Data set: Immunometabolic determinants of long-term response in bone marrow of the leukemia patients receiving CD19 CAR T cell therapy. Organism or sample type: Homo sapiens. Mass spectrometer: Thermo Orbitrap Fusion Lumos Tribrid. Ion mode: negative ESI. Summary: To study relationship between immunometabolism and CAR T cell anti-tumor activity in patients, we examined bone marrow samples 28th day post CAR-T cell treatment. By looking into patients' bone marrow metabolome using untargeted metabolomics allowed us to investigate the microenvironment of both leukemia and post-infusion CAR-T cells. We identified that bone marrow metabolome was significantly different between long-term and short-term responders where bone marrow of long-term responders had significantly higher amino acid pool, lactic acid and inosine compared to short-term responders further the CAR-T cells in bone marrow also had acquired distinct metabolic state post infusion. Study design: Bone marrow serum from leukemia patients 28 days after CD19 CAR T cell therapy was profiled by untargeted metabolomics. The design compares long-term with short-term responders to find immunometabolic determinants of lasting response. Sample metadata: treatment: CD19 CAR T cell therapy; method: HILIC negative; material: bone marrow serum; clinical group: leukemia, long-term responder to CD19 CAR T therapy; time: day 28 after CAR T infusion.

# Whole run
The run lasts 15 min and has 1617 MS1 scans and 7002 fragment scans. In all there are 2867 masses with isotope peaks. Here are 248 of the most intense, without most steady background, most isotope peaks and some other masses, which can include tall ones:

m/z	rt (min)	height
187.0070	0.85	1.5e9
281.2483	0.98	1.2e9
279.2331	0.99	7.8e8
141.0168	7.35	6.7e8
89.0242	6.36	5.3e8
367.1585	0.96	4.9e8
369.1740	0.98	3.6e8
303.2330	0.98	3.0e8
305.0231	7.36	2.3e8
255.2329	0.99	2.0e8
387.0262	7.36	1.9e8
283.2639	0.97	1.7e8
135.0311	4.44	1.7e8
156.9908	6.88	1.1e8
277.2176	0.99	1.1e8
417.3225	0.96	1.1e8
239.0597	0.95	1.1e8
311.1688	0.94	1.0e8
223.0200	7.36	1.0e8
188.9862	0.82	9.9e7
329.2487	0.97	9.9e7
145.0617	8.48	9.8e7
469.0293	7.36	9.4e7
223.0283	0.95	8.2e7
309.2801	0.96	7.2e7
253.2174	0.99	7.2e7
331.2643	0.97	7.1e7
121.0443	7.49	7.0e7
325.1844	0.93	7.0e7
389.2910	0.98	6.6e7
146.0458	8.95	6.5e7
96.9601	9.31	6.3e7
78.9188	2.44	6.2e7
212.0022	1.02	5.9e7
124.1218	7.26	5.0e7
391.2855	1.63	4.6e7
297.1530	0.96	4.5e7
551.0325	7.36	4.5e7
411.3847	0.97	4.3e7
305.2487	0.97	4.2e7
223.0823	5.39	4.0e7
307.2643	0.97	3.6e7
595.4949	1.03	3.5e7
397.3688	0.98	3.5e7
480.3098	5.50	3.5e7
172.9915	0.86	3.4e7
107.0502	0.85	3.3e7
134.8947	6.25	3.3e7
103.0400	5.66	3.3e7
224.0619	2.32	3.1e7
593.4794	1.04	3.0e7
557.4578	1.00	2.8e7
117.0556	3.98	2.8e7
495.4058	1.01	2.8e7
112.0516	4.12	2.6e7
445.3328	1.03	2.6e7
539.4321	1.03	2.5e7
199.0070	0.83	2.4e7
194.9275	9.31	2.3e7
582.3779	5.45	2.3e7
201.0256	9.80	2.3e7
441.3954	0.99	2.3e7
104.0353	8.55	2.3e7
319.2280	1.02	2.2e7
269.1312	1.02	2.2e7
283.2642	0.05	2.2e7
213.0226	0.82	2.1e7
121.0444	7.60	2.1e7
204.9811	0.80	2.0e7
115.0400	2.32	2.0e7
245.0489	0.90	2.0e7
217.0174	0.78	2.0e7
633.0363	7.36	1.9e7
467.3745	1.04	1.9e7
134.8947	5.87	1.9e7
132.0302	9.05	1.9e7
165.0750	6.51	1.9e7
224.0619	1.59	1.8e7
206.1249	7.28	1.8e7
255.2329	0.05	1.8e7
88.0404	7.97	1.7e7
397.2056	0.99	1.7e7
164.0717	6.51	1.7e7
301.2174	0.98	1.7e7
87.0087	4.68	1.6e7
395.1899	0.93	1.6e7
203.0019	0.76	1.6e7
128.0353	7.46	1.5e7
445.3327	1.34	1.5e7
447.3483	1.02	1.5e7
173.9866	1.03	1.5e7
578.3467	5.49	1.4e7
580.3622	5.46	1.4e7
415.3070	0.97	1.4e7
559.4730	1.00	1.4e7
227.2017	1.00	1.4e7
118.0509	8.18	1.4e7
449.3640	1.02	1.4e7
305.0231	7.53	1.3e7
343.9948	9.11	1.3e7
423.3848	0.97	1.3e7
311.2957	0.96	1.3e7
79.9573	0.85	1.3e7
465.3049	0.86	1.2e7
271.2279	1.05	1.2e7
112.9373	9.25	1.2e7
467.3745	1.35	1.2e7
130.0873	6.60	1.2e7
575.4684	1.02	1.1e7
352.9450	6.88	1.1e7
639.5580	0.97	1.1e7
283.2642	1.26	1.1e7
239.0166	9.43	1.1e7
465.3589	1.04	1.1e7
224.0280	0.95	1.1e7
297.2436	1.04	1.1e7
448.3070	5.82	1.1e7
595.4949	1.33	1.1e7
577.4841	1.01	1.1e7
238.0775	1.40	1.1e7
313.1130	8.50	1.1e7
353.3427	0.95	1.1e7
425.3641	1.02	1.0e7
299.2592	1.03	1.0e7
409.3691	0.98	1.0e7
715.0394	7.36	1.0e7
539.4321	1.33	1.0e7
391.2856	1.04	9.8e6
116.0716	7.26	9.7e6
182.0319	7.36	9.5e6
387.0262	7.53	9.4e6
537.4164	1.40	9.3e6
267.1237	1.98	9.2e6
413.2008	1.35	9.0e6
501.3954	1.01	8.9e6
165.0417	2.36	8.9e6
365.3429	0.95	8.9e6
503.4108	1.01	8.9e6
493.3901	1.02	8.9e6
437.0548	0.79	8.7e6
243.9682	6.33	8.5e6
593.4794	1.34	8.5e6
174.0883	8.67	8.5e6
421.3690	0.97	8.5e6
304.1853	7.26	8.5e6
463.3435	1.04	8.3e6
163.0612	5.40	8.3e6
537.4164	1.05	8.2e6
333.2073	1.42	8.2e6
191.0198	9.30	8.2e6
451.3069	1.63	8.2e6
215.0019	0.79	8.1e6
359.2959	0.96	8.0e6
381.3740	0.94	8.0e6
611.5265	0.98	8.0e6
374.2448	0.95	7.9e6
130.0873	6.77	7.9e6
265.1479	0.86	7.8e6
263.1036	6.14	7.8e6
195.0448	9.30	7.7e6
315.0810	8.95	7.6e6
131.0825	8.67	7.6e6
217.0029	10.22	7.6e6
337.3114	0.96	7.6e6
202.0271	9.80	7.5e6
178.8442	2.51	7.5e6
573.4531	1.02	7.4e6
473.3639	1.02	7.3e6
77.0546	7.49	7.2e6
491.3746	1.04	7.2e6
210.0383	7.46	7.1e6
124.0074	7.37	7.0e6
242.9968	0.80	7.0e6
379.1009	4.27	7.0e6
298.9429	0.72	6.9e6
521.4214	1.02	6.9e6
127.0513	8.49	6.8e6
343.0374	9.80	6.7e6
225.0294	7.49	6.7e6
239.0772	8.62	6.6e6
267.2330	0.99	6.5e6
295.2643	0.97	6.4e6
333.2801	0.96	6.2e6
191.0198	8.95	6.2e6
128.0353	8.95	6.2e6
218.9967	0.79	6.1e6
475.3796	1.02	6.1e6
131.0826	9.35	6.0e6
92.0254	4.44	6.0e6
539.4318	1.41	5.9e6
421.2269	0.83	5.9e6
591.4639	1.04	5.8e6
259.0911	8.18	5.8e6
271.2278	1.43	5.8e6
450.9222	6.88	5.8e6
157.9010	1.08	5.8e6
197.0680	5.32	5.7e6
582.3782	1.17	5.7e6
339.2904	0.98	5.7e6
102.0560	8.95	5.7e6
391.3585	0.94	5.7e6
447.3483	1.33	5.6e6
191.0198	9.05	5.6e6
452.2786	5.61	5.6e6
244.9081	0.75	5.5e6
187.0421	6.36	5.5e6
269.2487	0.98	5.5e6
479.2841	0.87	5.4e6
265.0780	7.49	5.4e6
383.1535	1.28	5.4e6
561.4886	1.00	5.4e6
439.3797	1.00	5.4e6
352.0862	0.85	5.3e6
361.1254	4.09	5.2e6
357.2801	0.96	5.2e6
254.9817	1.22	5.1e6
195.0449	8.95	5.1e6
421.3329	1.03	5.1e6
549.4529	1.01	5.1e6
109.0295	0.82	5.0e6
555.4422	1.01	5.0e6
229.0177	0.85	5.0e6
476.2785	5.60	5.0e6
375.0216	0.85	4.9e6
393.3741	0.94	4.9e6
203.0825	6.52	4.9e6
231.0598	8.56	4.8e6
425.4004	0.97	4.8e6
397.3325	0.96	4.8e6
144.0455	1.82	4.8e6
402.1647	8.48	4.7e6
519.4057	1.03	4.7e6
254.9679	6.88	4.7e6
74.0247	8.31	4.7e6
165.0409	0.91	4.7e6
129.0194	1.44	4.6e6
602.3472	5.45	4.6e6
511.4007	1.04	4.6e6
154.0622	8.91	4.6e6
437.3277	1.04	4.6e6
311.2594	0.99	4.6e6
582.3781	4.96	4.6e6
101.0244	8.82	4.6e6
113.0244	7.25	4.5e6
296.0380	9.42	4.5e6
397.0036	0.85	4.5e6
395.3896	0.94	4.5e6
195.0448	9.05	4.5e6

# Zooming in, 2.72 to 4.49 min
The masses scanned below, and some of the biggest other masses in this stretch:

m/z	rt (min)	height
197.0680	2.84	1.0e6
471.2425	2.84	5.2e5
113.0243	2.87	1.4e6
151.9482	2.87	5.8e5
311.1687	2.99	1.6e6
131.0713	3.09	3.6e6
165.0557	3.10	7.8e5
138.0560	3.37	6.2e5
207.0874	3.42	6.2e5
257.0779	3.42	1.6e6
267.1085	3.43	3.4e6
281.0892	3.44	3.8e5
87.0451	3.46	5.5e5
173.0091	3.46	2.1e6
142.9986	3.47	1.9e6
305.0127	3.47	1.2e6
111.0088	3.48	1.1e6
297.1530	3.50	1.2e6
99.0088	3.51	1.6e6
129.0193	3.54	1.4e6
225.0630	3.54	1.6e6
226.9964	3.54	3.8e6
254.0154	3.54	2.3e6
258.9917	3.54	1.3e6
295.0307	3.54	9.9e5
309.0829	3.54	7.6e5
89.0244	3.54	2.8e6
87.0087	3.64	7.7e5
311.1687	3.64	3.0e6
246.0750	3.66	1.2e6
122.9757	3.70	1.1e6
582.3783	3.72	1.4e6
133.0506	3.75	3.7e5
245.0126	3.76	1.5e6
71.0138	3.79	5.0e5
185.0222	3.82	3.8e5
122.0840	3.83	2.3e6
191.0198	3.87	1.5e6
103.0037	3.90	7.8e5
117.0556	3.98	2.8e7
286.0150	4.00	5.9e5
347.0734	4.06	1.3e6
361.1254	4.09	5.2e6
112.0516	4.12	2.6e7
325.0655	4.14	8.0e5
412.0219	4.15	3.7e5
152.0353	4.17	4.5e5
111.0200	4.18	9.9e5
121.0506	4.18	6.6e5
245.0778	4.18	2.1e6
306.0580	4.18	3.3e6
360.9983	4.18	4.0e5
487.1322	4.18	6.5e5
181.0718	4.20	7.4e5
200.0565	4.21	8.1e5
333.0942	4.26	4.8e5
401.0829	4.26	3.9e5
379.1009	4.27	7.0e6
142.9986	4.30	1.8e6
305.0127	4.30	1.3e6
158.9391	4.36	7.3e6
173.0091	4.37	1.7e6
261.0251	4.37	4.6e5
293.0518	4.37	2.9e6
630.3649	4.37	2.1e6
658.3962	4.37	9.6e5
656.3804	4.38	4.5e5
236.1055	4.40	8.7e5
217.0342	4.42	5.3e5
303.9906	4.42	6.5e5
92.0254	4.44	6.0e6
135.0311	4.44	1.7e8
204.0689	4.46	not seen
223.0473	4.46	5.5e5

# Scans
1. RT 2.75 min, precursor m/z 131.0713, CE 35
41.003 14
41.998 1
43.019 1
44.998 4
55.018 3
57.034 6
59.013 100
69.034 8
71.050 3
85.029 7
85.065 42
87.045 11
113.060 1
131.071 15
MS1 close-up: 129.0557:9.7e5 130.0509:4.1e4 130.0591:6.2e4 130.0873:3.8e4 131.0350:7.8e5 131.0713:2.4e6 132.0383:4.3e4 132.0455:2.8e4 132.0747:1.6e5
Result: Composition C6H11O3-; not identified further. (p = 1.00).
Annotated peaks: m/z 131.071 C6H11O3- (precursor) | m/z 87.045 C4H7O2- loss of C2H4O | m/z 85.065 C5H9O- loss of CH2O2 | m/z 85.029 C4H5O2- loss of C2H6O | m/z 69.034 C4H5O- loss of C2H6O2 | m/z 59.013 C2H3O2- loss of C4H8O | m/z 57.034 C3H5O- loss of C3H6O2 | m/z 41.003 C2HO- loss of C4H10O2

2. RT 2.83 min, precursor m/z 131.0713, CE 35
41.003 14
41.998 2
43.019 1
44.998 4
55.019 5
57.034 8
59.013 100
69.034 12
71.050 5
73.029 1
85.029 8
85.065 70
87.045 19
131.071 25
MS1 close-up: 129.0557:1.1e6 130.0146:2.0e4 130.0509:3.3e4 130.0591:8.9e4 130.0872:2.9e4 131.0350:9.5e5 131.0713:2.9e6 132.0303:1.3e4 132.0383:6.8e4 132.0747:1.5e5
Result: Composition C6H11O3-; not identified further. (p = 1.00).
Annotated peaks: m/z 131.071 C6H11O3- (precursor) | m/z 87.045 C4H7O2- loss of C2H4O | m/z 85.065 C5H9O- loss of CH2O2 | m/z 85.029 C4H5O2- loss of C2H6O | m/z 71.050 C4H7O- loss of C2H4O2 | m/z 69.034 C4H5O- loss of C2H6O2 | m/z 59.013 C2H3O2- loss of C4H8O | m/z 57.034 C3H5O- loss of C3H6O2 | m/z 55.019 C3H3O- loss of C3H8O2 | m/z 41.003 C2HO- loss of C4H10O2

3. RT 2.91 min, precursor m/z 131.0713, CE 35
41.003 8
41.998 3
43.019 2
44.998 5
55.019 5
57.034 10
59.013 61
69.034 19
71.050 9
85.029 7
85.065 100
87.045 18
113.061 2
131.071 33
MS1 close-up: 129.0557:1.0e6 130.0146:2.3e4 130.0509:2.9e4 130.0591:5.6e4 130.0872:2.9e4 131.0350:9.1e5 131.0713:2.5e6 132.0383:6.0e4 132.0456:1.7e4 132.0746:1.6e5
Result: Composition C6H11O3-; not identified further. (p = 1.00).
Annotated peaks: m/z 131.071 C6H11O3- (precursor) | m/z 87.045 C4H7O2- loss of C2H4O | m/z 85.065 C5H9O- loss of CH2O2 | m/z 85.029 C4H5O2- loss of C2H6O | m/z 71.050 C4H7O- loss of C2H4O2 | m/z 69.034 C4H5O- loss of C2H6O2 | m/z 59.013 C2H3O2- loss of C4H8O | m/z 57.034 C3H5O- loss of C3H6O2 | m/z 55.019 C3H3O- loss of C3H8O2 | m/z 44.998 CHO2- loss of C5H10O | m/z 41.003 C2HO- loss of C4H10O2

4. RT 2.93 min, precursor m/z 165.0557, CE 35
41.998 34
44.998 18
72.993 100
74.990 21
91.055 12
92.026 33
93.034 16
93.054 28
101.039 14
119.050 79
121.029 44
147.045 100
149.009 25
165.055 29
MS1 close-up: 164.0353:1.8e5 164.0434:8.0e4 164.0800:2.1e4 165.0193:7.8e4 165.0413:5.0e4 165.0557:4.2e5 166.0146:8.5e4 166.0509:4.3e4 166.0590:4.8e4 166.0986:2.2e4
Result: [M-H]- of C9H10O3. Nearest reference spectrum 3-phenyllactic acid, O=C(O)C(O)Cc1ccccc1; the fit is partial, so an isomer is as likely.
Annotated peaks: m/z 165.055 C9H9O3- (precursor) | m/z 147.045 C9H7O2- loss of H2O | m/z 119.050 C8H7O- loss of CH2O2 | m/z 101.039 C8H5- loss of CH2O2 + H2O | m/z 91.055 C7H7- loss of C2H2O3 | m/z 72.993 C2HO3- loss of C7H8 | m/z 44.998 CHO2-

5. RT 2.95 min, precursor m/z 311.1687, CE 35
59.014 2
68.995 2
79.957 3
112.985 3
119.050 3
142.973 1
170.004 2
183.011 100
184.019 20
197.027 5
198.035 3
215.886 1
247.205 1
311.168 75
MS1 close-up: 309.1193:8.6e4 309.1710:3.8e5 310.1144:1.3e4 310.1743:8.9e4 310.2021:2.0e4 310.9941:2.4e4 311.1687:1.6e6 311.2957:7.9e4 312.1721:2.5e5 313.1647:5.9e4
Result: Ion C17H27O3S-, likely [M-H]- of C17H28O3S; structure open. (p = 0.99). Class: Benzene and substituted derivatives.
Candidates for C17H28O3S [M-H]-, with the chance of each: 13% 4-undecan-3-ylbenzenesulfonic acid, CCCCCCCCC(CC)c1ccc(S(=O)(=O)O)cc1 | 11% 4-undecan-6-ylbenzenesulfonic acid, CCCCCC(CCCCC)c1ccc(S(=O)(=O)O)cc1 | 7% C11-LAS, CCCCCCC(CCCC)c1ccc(S(=O)(=O)O)cc1 | 7% 4-undecan-2-ylbenzenesulfonic acid, CCCCCCCCCC(C)c1ccc(S(=O)(=O)O)cc1 | 62% other
Annotated peaks: m/z 311.168 C17H27O3S- (precursor) | m/z 197.027 C9H9O3S- | m/z 184.019 C8H8O3S-• | m/z 183.011 C8H7O3S-

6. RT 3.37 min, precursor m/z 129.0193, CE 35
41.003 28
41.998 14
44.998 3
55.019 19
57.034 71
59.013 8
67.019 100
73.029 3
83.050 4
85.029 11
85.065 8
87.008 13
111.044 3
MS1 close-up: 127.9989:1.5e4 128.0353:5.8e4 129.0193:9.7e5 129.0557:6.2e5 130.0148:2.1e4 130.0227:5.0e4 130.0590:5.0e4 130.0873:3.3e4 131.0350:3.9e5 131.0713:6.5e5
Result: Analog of 3-Hydroxyglutaric acid (O=C(O)CC(O)CC(=O)O); mass difference -18.0106, -H2O. (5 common, 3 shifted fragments) Ion formula C5H5O4-. Treat the relationship as a lead only.
Annotated peaks: m/z 87.008 C3H3O3- loss of C2H2O | m/z 85.029 C4H5O2- loss of CO2 | m/z 67.019 C4H3O- loss of CH2O3 | m/z 59.013 C2H3O2- loss of C3H2O2 | m/z 57.034 C3H5O- loss of C2O3 | m/z 55.019 C3H3O- loss of C2H2O3 | m/z 44.998 CHO2- loss of C4H4O2 | m/z 41.003 C2HO- loss of C3H4O3

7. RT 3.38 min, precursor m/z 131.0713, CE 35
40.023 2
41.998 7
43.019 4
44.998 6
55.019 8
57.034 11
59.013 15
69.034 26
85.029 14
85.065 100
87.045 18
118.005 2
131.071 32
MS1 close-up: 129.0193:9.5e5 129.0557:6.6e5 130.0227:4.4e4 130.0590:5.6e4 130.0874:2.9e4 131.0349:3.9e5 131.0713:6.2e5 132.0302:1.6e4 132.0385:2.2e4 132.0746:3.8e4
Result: Composition C6H11O3-; not identified further. (p = 1.00).
Annotated peaks: m/z 131.071 C6H11O3- (precursor) | m/z 87.045 C4H7O2- loss of C2H4O | m/z 85.065 C5H9O- loss of CH2O2 | m/z 85.029 C4H5O2- loss of C2H6O | m/z 69.034 C4H5O- loss of C2H6O2 | m/z 59.013 C2H3O2- loss of C4H8O | m/z 57.034 C3H5O- loss of C3H6O2 | m/z 55.019 C3H3O- loss of C3H8O2 | m/z 44.998 CHO2- loss of C5H10O

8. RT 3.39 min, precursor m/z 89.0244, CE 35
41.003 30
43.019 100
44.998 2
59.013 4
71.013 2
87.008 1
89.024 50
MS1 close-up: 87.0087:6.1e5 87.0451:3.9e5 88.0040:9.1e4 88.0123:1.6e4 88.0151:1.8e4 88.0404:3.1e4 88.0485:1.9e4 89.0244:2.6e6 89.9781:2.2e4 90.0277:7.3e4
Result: Composition C3H5O3-; not identified further. (p = 1.00).
Annotated peaks: m/z 89.024 C3H5O3- (precursor) | m/z 59.013 C2H3O2- loss of CH2O | m/z 43.019 C2H3O- loss of CH2O2 | m/z 41.003 C2HO- loss of CH4O2

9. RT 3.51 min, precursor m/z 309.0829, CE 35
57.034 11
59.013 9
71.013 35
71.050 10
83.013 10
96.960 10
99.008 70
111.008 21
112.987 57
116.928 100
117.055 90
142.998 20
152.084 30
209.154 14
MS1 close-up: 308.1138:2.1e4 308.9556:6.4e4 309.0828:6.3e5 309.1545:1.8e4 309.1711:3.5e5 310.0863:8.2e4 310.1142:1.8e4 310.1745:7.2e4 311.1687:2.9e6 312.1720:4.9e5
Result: Small ions: 142.998 C5H3O5-, 117.055 C5H9O3-, 111.008 C5H3O3-, 99.008 C4H3O3-, 83.013 C4H3O2-, 71.050 C4H7O-, 71.013 C3H3O2-, 59.013 C2H3O2-, 57.034 C3H5O-. Formula: undetermined. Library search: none.

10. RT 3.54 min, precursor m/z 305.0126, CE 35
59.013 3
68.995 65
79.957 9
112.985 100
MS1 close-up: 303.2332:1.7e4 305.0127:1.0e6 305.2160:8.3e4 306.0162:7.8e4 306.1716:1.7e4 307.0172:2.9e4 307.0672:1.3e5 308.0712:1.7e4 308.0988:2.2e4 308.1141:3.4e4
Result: Ion C8H8F3O9-, likely [M+CF3COO]- of C6H8O7; structure open. This ion alone may not settle the call. (p = 0.89).
Annotated peaks: m/z 112.985 C2F3O2- | m/z 68.995 CF3-

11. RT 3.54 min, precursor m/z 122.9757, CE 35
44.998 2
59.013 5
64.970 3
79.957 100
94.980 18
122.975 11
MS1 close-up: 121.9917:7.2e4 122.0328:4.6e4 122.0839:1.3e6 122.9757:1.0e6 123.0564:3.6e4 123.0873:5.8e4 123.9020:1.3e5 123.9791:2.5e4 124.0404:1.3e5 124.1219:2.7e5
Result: Ion C2H3O4S-, likely [M-H]- of C2H4O4S; structure open. (p = 1.00).
Candidates for C2H4O4S [M-H]-, with the chance of each: 48% Sulfoacetaldehyde, O=CCS(=O)(=O)O | 4% oxirane-2-sulfonic acid, O=S(=O)(O)C1CO1 | 48% other
Annotated peaks: m/z 122.975 C2H3O4S- (precursor) | m/z 94.980 CH3O3S- loss of CO | m/z 59.013 C2H3O2- loss of O2S

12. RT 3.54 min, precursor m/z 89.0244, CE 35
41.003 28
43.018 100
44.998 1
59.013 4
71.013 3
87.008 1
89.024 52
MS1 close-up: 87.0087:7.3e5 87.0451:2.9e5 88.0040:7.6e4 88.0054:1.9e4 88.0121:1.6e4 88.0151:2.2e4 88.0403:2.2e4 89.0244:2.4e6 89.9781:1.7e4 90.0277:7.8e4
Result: Composition C3H5O3-; not identified further. (p = 1.00).
Annotated peaks: m/z 89.024 C3H5O3- (precursor) | m/z 43.018 C2H3O- loss of CH2O2 | m/z 41.003 C2HO- loss of CH4O2

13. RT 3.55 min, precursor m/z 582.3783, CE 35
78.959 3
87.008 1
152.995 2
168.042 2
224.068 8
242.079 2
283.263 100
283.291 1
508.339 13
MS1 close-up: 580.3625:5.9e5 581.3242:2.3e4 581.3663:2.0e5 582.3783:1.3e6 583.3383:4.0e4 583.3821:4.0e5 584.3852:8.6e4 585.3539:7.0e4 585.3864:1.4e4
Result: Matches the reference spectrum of LPC 18:0: C26H54NO7P, ion [M+CH3COO]-.
Annotated peaks: m/z 283.263 C18H35O2- | m/z 242.079 C7H17NO6P- | m/z 224.068 C7H15NO5P- | m/z 168.042 C4H11NO4P- | m/z 152.995 C3H6O5P- | m/z 78.959 O3P-

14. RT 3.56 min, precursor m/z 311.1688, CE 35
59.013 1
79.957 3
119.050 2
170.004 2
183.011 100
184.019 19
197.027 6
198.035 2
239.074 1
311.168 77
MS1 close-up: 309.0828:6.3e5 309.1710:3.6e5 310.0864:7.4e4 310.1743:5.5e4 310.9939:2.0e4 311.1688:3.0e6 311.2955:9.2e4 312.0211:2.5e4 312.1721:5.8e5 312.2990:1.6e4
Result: Ion C17H27O3S-, likely [M-H]- of C17H28O3S; structure open. (p = 0.99).
Candidates for C17H28O3S [M-H]-, with the chance of each: 13% 4-undecan-3-ylbenzenesulfonic acid, CCCCCCCCC(CC)c1ccc(S(=O)(=O)O)cc1 | 11% 4-undecan-6-ylbenzenesulfonic acid, CCCCCC(CCCCC)c1ccc(S(=O)(=O)O)cc1 | 7% C11-LAS, CCCCCCC(CCCC)c1ccc(S(=O)(=O)O)cc1 | 7% 4-undecan-2-ylbenzenesulfonic acid, CCCCCCCCCC(C)c1ccc(S(=O)(=O)O)cc1 | 62% other
Annotated peaks: m/z 311.168 C17H27O3S- (precursor) | m/z 197.027 C9H9O3S- | m/z 184.019 C8H8O3S-• | m/z 183.011 C8H7O3S-

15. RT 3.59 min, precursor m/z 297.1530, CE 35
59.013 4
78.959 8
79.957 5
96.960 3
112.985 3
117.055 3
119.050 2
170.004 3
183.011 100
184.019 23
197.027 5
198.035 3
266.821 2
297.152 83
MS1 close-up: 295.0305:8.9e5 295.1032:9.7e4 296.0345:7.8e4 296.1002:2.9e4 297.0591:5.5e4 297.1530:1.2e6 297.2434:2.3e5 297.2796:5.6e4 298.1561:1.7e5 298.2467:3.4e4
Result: Ion C16H25O3S-, likely [M-H]- of C16H26O3S; structure open. (p = 0.97).
Candidates for C16H26O3S [M-H]-, with the chance of each: 12% 4-decan-3-ylbenzenesulfonic acid, CCCCCCCC(CC)c1ccc(S(=O)(=O)O)cc1 | 7% 4-decan-2-ylbenzenesulfonic acid, CCCCCCCCC(C)c1ccc(S(=O)(=O)O)cc1 | 5% 4-decylbenzenesulfonic acid, CCCCCCCCCCc1ccc(S(=O)(=O)O)cc1 | 4% 4-decan-5-ylbenzenesulfonic acid, CCCCCC(CCCC)c1ccc(S(=O)(=O)O)cc1 | 4% C10-LAS, CCCCCCC(CCC)c1ccc(S(=O)(=O)O)cc1 | 68% other
Annotated peaks: m/z 297.152 C16H25O3S- (precursor) | m/z 197.027 C9H9O3S- | m/z 184.019 C8H8O3S-• | m/z 183.011 C8H7O3S-

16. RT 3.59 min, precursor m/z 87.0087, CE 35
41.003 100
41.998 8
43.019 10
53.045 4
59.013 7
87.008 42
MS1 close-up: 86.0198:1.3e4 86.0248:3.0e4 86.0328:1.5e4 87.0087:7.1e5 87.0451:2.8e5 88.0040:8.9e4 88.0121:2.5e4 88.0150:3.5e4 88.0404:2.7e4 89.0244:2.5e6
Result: Composition C3H3O3-; not identified further. (p = 1.00).
Annotated peaks: m/z 87.008 C3H3O3- (precursor) | m/z 59.013 C2H3O2- loss of CO | m/z 43.019 C2H3O- loss of CO2 | m/z 41.003 C2HO- loss of CH2O2

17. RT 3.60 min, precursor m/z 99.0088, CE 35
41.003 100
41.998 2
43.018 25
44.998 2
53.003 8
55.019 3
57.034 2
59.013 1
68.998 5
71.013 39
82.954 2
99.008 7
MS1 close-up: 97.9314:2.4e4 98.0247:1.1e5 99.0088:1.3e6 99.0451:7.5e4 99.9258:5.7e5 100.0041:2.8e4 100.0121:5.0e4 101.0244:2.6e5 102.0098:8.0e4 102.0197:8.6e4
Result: Composition C4H3O3-; not identified further. (p = 1.00).
Annotated peaks: m/z 99.008 C4H3O3- (precursor) | m/z 71.013 C3H3O2- loss of CO | m/z 68.998 C3HO2- loss of CH2O | m/z 53.003 C3HO- loss of CH2O2 | m/z 43.018 C2H3O- loss of C2O2 | m/z 41.003 C2HO- loss of C2H2O2

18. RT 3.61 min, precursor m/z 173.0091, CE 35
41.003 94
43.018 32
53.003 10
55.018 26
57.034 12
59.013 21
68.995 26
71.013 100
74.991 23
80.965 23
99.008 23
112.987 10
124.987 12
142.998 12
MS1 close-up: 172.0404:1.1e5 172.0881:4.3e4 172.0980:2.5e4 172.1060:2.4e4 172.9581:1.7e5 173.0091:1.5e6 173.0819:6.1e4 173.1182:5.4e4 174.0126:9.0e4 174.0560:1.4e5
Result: Composition C6H5O6-; not identified further. (p = 1.00).
Annotated peaks: m/z 142.998 C5H3O5- loss of CH2O | m/z 112.987 C4HO4- loss of C2H4O2 | m/z 99.008 C4H3O3- loss of C2H2O3 | m/z 71.013 C3H3O2- | m/z 59.013 C2H3O2- | m/z 57.034 C3H5O- | m/z 55.018 C3H3O- | m/z 53.003 C3HO- | m/z 43.018 C2H3O- | m/z 41.003 C2HO-

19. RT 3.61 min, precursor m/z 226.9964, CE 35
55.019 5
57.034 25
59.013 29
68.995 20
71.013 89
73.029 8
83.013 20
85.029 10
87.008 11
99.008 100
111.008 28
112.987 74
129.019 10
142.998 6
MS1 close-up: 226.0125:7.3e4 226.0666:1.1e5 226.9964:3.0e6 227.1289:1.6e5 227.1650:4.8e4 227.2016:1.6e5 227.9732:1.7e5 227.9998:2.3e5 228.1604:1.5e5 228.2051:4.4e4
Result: Appears at about the same time as scan 10, and the two masses fit one molecule, C6H8O7, as [M+CF3COO]- there and [M+Cl]- here. So this ion is probably C6H8ClO7-.
Annotated peaks: m/z 142.998 C5H3O5- | m/z 129.019 C5H5O4- loss of CH3ClO3 | m/z 112.987 C4HO4- | m/z 111.008 C5H3O3- | m/z 99.008 C4H3O3- | m/z 87.008 C3H3O3- | m/z 85.029 C4H5O2- | m/z 83.013 C4H3O2- | m/z 73.029 C3H5O2- | m/z 71.013 C3H3O2- | m/z 59.013 C2H3O2- | m/z 57.034 C3H5O- | m/z 55.019 C3H3O-

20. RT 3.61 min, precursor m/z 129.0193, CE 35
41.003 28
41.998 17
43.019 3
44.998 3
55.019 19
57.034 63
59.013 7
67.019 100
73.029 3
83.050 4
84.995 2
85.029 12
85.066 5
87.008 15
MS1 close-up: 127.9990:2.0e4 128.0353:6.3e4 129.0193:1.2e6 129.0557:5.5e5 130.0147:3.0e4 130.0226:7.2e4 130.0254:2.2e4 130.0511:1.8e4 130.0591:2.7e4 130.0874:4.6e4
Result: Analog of Citramalic acid (CC(O)(CC(=O)O)C(=O)O); mass difference -18.0106, -H2O. 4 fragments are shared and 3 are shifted. Ion formula C5H5O4-. The formula is firmer than the structure.
Annotated peaks: m/z 87.008 C3H3O3- loss of C2H2O | m/z 85.029 C4H5O2- loss of CO2 | m/z 67.019 C4H3O- loss of CH2O3 | m/z 59.013 C2H3O2- loss of C3H2O2 | m/z 57.034 C3H5O- loss of C2O3 | m/z 44.998 CHO2- loss of C4H4O2 | m/z 43.019 C2H3O- loss of C3H2O3 | m/z 41.003 C2HO- loss of C3H4O3

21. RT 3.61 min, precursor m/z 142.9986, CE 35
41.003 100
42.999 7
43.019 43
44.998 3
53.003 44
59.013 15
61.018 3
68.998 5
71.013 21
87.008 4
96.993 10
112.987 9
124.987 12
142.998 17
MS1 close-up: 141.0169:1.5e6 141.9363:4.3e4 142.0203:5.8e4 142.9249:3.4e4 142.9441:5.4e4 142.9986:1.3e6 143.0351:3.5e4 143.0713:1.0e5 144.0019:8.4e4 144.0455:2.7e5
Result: Appears at about the same time as scan 18, which has this ion among its fragments, so it may be a piece formed before the scan. From this scan alone: Composition C5H3O5-; not identified further. (p = 1.00).
Annotated peaks: m/z 142.998 C5H3O5- (precursor) | m/z 112.987 C4HO4- loss of CH2O | m/z 96.993 C4HO3- loss of CH2O2 | m/z 71.013 C3H3O2- loss of C2O3 | m/z 68.998 C3HO2- loss of C2H2O3 | m/z 59.013 C2H3O2- loss of C3O3 | m/z 53.003 C3HO- loss of C2H2O4 | m/z 43.019 C2H3O- loss of C3O4 | m/z 41.003 C2HO-

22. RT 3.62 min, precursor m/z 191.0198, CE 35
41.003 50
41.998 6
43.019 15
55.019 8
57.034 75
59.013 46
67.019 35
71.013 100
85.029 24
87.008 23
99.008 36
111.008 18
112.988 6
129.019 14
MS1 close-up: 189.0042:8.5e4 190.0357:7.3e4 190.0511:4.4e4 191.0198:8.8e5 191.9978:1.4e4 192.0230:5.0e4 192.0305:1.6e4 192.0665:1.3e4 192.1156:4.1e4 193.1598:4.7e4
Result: Composition C6H7O7-; not identified further. (p = 1.00).
Annotated peaks: m/z 129.019 C5H5O4- loss of CH2O3 | m/z 112.988 C4HO4- loss of C2H6O3 | m/z 111.008 C5H3O3- loss of CH4O4 | m/z 99.008 C4H3O3- loss of C2H4O4 | m/z 87.008 C3H3O3- | m/z 85.029 C4H5O2- | m/z 71.013 C3H3O2- | m/z 67.019 C4H3O- | m/z 59.013 C2H3O2- | m/z 57.034 C3H5O- | m/z 55.019 C3H3O- | m/z 43.019 C2H3O- | m/z 41.003 C2HO-

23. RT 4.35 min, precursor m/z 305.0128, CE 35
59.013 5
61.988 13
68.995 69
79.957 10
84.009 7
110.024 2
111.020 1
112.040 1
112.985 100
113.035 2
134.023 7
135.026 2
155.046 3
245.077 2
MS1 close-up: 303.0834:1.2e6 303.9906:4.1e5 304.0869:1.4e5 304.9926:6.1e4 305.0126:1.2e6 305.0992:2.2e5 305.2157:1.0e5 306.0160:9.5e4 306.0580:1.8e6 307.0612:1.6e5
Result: Best ion formula, uncertain: C8H8F3O9-. This ion alone may not settle the call. (p = 0.78).
Annotated peaks: m/z 112.985 C2F3O2- | m/z 68.995 CF3- | m/z 59.013 C2H3O2-

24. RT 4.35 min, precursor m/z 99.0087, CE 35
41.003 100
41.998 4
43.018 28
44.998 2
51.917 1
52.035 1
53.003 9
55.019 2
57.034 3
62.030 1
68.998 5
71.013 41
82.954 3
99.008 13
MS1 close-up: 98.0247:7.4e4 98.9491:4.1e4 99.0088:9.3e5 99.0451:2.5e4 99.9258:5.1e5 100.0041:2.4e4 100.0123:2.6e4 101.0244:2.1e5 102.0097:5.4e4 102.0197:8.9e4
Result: This mass peaks at the same time as that of scan 18, which has this ion among its fragments, so it may be a piece formed before the scan. Without that clue: Composition C4H3O3-; not identified further. (p = 1.00).
Annotated peaks: m/z 99.008 C4H3O3- (precursor) | m/z 71.013 C3H3O2- loss of CO | m/z 68.998 C3HO2- loss of CH2O | m/z 53.003 C3HO- loss of CH2O2 | m/z 43.018 C2H3O- loss of C2O2 | m/z 41.003 C2HO- loss of C2H2O2

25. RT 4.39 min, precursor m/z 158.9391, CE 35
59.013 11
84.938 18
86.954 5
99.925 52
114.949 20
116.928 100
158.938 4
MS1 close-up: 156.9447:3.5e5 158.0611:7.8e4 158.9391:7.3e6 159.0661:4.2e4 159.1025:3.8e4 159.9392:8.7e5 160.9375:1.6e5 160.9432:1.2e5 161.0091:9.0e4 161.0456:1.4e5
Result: Likely inorganic or metal-containing ion. (p = 0.80)

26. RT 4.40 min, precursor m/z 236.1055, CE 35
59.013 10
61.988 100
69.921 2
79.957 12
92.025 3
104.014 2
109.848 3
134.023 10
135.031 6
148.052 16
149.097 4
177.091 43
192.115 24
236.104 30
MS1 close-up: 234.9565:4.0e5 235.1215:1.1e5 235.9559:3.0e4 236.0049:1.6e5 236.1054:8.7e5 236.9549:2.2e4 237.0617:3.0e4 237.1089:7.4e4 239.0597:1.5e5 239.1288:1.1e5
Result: Precursor loses CO2 to 192.115. Small ions: 59.013 C2H3O2-. Tentative formulas, best first: C9H19NO4P-, score 0.23. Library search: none.

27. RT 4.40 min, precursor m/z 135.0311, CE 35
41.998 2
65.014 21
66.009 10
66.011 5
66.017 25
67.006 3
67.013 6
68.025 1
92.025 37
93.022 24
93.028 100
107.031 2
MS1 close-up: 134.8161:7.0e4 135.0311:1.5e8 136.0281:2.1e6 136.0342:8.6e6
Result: Ion C5H3N4O-, likely [M-H]- of C5H4N4O; structure open. Some main peaks are unassigned, so the spectrum may be mixed.

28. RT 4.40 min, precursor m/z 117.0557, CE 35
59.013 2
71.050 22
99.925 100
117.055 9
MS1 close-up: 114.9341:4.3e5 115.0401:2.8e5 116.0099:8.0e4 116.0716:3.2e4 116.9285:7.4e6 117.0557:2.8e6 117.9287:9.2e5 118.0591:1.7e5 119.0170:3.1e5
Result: Composition C5H9O3-; not identified further. This scan alone may not settle the call. Some main peaks are unassigned, so the spectrum may be mixed. The spectrum may be mixed.

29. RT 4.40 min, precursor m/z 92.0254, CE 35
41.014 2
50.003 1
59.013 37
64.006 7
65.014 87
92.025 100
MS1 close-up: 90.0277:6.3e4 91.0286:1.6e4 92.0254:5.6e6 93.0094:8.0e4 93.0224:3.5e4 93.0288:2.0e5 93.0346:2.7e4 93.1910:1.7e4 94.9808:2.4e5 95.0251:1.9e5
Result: Elutes with scan 27, which has this ion among its fragments, so it may be a piece formed before the scan. Without that clue: Ion C4H2N3-, likely [M-H]- of C4H3N3; structure open. (p = 0.91).
Candidates for C4H3N3 [M-H]-, with the chance of each: 11% 2-(aminomethylidene)propanedinitrile, N#CC(C#N)=CN | 8% 1H-imidazole-5-carbonitrile, N#Cc1cnc[nH]1 | 5% 1H-pyrazole-4-carbonitrile, N#Cc1cn[nH]c1 | 76% other
Annotated peaks: m/z 92.025 C4H2N3- (precursor) | m/z 65.014 C3HN2- loss of HCN

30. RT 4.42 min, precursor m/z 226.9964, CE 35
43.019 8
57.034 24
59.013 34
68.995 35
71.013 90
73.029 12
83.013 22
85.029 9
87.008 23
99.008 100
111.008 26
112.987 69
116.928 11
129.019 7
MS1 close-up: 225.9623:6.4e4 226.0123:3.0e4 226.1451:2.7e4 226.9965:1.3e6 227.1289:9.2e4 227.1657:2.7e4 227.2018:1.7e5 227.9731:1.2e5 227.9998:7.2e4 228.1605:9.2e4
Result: This mass peaks at the same time as that of scan 10, and the two masses fit one molecule, C6H8O7, as [M+CF3COO]- there and [M+Cl]- here. Without that clue: Tentative formulas, best first: C5H8O8P-, score 0.70; C6H8ClO7-, score 0.22. Top candidate: [M-H]- of C5H9O8P. If C5H8O8P-: assigned ions: 129.019 C5H5O4-, 112.987 C4HO4-, 111.008 C5H3O3-, 99.008 C4H3O3-, 87.008 C3H3O3-, 85.029 C4H5O2-, 83.013 C4H3O2-, 73.029 C3H5O2-, 71.013 C3H3O2-, 59.013 C2H3O2-, 57.034 C3H5O-, 43.019 C2H3O-. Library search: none.

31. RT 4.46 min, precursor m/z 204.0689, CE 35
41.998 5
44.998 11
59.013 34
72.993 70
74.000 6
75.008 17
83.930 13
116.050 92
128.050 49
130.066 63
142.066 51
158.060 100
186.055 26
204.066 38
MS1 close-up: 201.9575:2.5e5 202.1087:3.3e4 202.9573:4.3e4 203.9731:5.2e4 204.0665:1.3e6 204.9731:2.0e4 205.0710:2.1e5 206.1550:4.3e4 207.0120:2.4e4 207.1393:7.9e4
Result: Composition C11H10NO3-; not identified further. (p = 0.92).
Annotated peaks: m/z 204.066 C11H10NO3- (precursor) | m/z 186.055 C11H8NO2- loss of H2O | m/z 158.060 C10H8NO- loss of CH2O2 | m/z 142.066 C10H8N- loss of CH2O3 | m/z 130.066 C9H8N- loss of C2H2O3 | m/z 128.050 C9H6N- loss of C2H4O3 | m/z 116.050 C8H6N- loss of C3H4O3 | m/z 75.008 C2H3O3- | m/z 72.993 C2HO3- | m/z 59.013 C2H3O2- | m/z 44.998 CHO2- | m/z 41.998 CNO-

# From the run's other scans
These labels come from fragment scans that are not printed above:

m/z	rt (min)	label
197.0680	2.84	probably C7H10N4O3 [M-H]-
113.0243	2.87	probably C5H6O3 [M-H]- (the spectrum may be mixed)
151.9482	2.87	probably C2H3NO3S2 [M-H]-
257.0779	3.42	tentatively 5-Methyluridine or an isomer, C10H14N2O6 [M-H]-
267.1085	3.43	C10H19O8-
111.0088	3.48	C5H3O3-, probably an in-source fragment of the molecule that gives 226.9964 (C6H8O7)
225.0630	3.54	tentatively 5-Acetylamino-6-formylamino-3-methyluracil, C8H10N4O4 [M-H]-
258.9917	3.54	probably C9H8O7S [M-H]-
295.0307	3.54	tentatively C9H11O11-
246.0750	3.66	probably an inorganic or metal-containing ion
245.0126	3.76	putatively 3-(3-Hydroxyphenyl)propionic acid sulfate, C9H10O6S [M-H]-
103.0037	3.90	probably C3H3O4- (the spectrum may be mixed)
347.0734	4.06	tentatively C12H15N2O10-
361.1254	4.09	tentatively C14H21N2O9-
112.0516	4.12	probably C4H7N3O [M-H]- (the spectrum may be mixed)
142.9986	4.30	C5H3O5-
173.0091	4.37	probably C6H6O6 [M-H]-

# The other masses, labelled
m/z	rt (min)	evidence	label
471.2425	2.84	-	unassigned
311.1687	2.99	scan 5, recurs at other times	probably C17H28O3S [M-H]- (perhaps background, or a peak's tail)
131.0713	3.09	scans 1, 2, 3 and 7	C6H11O3-
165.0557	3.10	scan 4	tentatively 3-phenyllactic acid or an isomer, C9H10O3 [M-H]-
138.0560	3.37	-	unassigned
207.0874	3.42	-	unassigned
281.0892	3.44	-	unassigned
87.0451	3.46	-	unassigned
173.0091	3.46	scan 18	C6H5O6-
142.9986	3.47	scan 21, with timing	C5H3O5-, probably an in-source fragment of the molecule that gives 173.0091 (C6H5O6-)
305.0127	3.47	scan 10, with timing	probably [M+CF3COO]- of the molecule that gives 226.9964 (C6H8O7)
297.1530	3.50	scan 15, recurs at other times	probably C16H26O3S [M-H]- (perhaps background, or a peak's tail)
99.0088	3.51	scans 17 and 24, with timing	C4H3O3-, probably an in-source fragment of the molecule that gives 226.9964 (C6H8O7)
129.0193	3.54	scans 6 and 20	C5H5O4-
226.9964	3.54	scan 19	probably C6H8O7 [M+Cl]-
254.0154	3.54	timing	probably [M+NO3]- of the molecule that gives 226.9964 (C6H8O7)
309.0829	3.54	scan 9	unassigned
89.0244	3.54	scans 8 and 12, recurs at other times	C3H5O3- (perhaps background, or a peak's tail)
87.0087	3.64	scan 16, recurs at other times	C3H3O3- (perhaps background, or a peak's tail)
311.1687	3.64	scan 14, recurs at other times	probably C17H28O3S [M-H]- (perhaps background, or a peak's tail)
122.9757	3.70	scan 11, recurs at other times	probably C2H4O4S [M-H]- (perhaps background, or a peak's tail)
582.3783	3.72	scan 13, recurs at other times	putatively LPC 18:0, C26H54NO7P [M+CH3COO]- (perhaps background, or a peak's tail)
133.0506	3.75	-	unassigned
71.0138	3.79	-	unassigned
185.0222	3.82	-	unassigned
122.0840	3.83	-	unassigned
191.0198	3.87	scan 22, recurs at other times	C6H7O7- (perhaps background, or a peak's tail)
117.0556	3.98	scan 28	probably C5H9O3- (the spectrum may be mixed)
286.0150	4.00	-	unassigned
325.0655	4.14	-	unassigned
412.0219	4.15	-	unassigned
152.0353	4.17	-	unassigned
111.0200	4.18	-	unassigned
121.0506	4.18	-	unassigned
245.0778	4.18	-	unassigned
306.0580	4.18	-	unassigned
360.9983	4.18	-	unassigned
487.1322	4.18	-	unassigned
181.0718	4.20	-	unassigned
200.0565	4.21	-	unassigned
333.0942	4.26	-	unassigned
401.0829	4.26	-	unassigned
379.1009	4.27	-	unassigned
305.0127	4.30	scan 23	tentatively C8H8F3O9-
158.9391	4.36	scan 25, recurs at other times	probably an inorganic or metal-containing ion (perhaps background, or a peak's tail)
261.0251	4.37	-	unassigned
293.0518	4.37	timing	probably [2M+Na-2H]- of the molecule that gives 135.0311 (C5H4N4O)
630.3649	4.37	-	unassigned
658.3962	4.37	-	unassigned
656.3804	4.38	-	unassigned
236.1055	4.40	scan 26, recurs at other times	unassigned (perhaps background, or a peak's tail)
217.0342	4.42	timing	probably [M-H+CH3COONa]- of the molecule that gives 135.0311 (C5H4N4O)
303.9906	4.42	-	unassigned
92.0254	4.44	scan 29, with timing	C4H2N3-, probably an in-source fragment of the molecule that gives 135.0311 (C5H4N4O)
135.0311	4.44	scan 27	probably C5H4N4O [M-H]- (the spectrum may be mixed)
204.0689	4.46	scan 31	C11H10NO3- (not in the survey scan, so doubtful)
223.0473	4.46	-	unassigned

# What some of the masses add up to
- At 3.54 min, 5 masses probably come from one molecule, C6H8O7: 226.9964 [M+Cl]-, 254.0154 [M+NO3]-, 305.0127 [M+CF3COO]-, 99.0088 fragment and 111.0088 fragment.
- At 4.44 min, 4 masses probably come from one molecule, C5H4N4O: 135.0311 [M-H]-, 217.0342 [M-H+CH3COONa]-, 293.0518 [2M+Na-2H]- and 92.0254 fragment.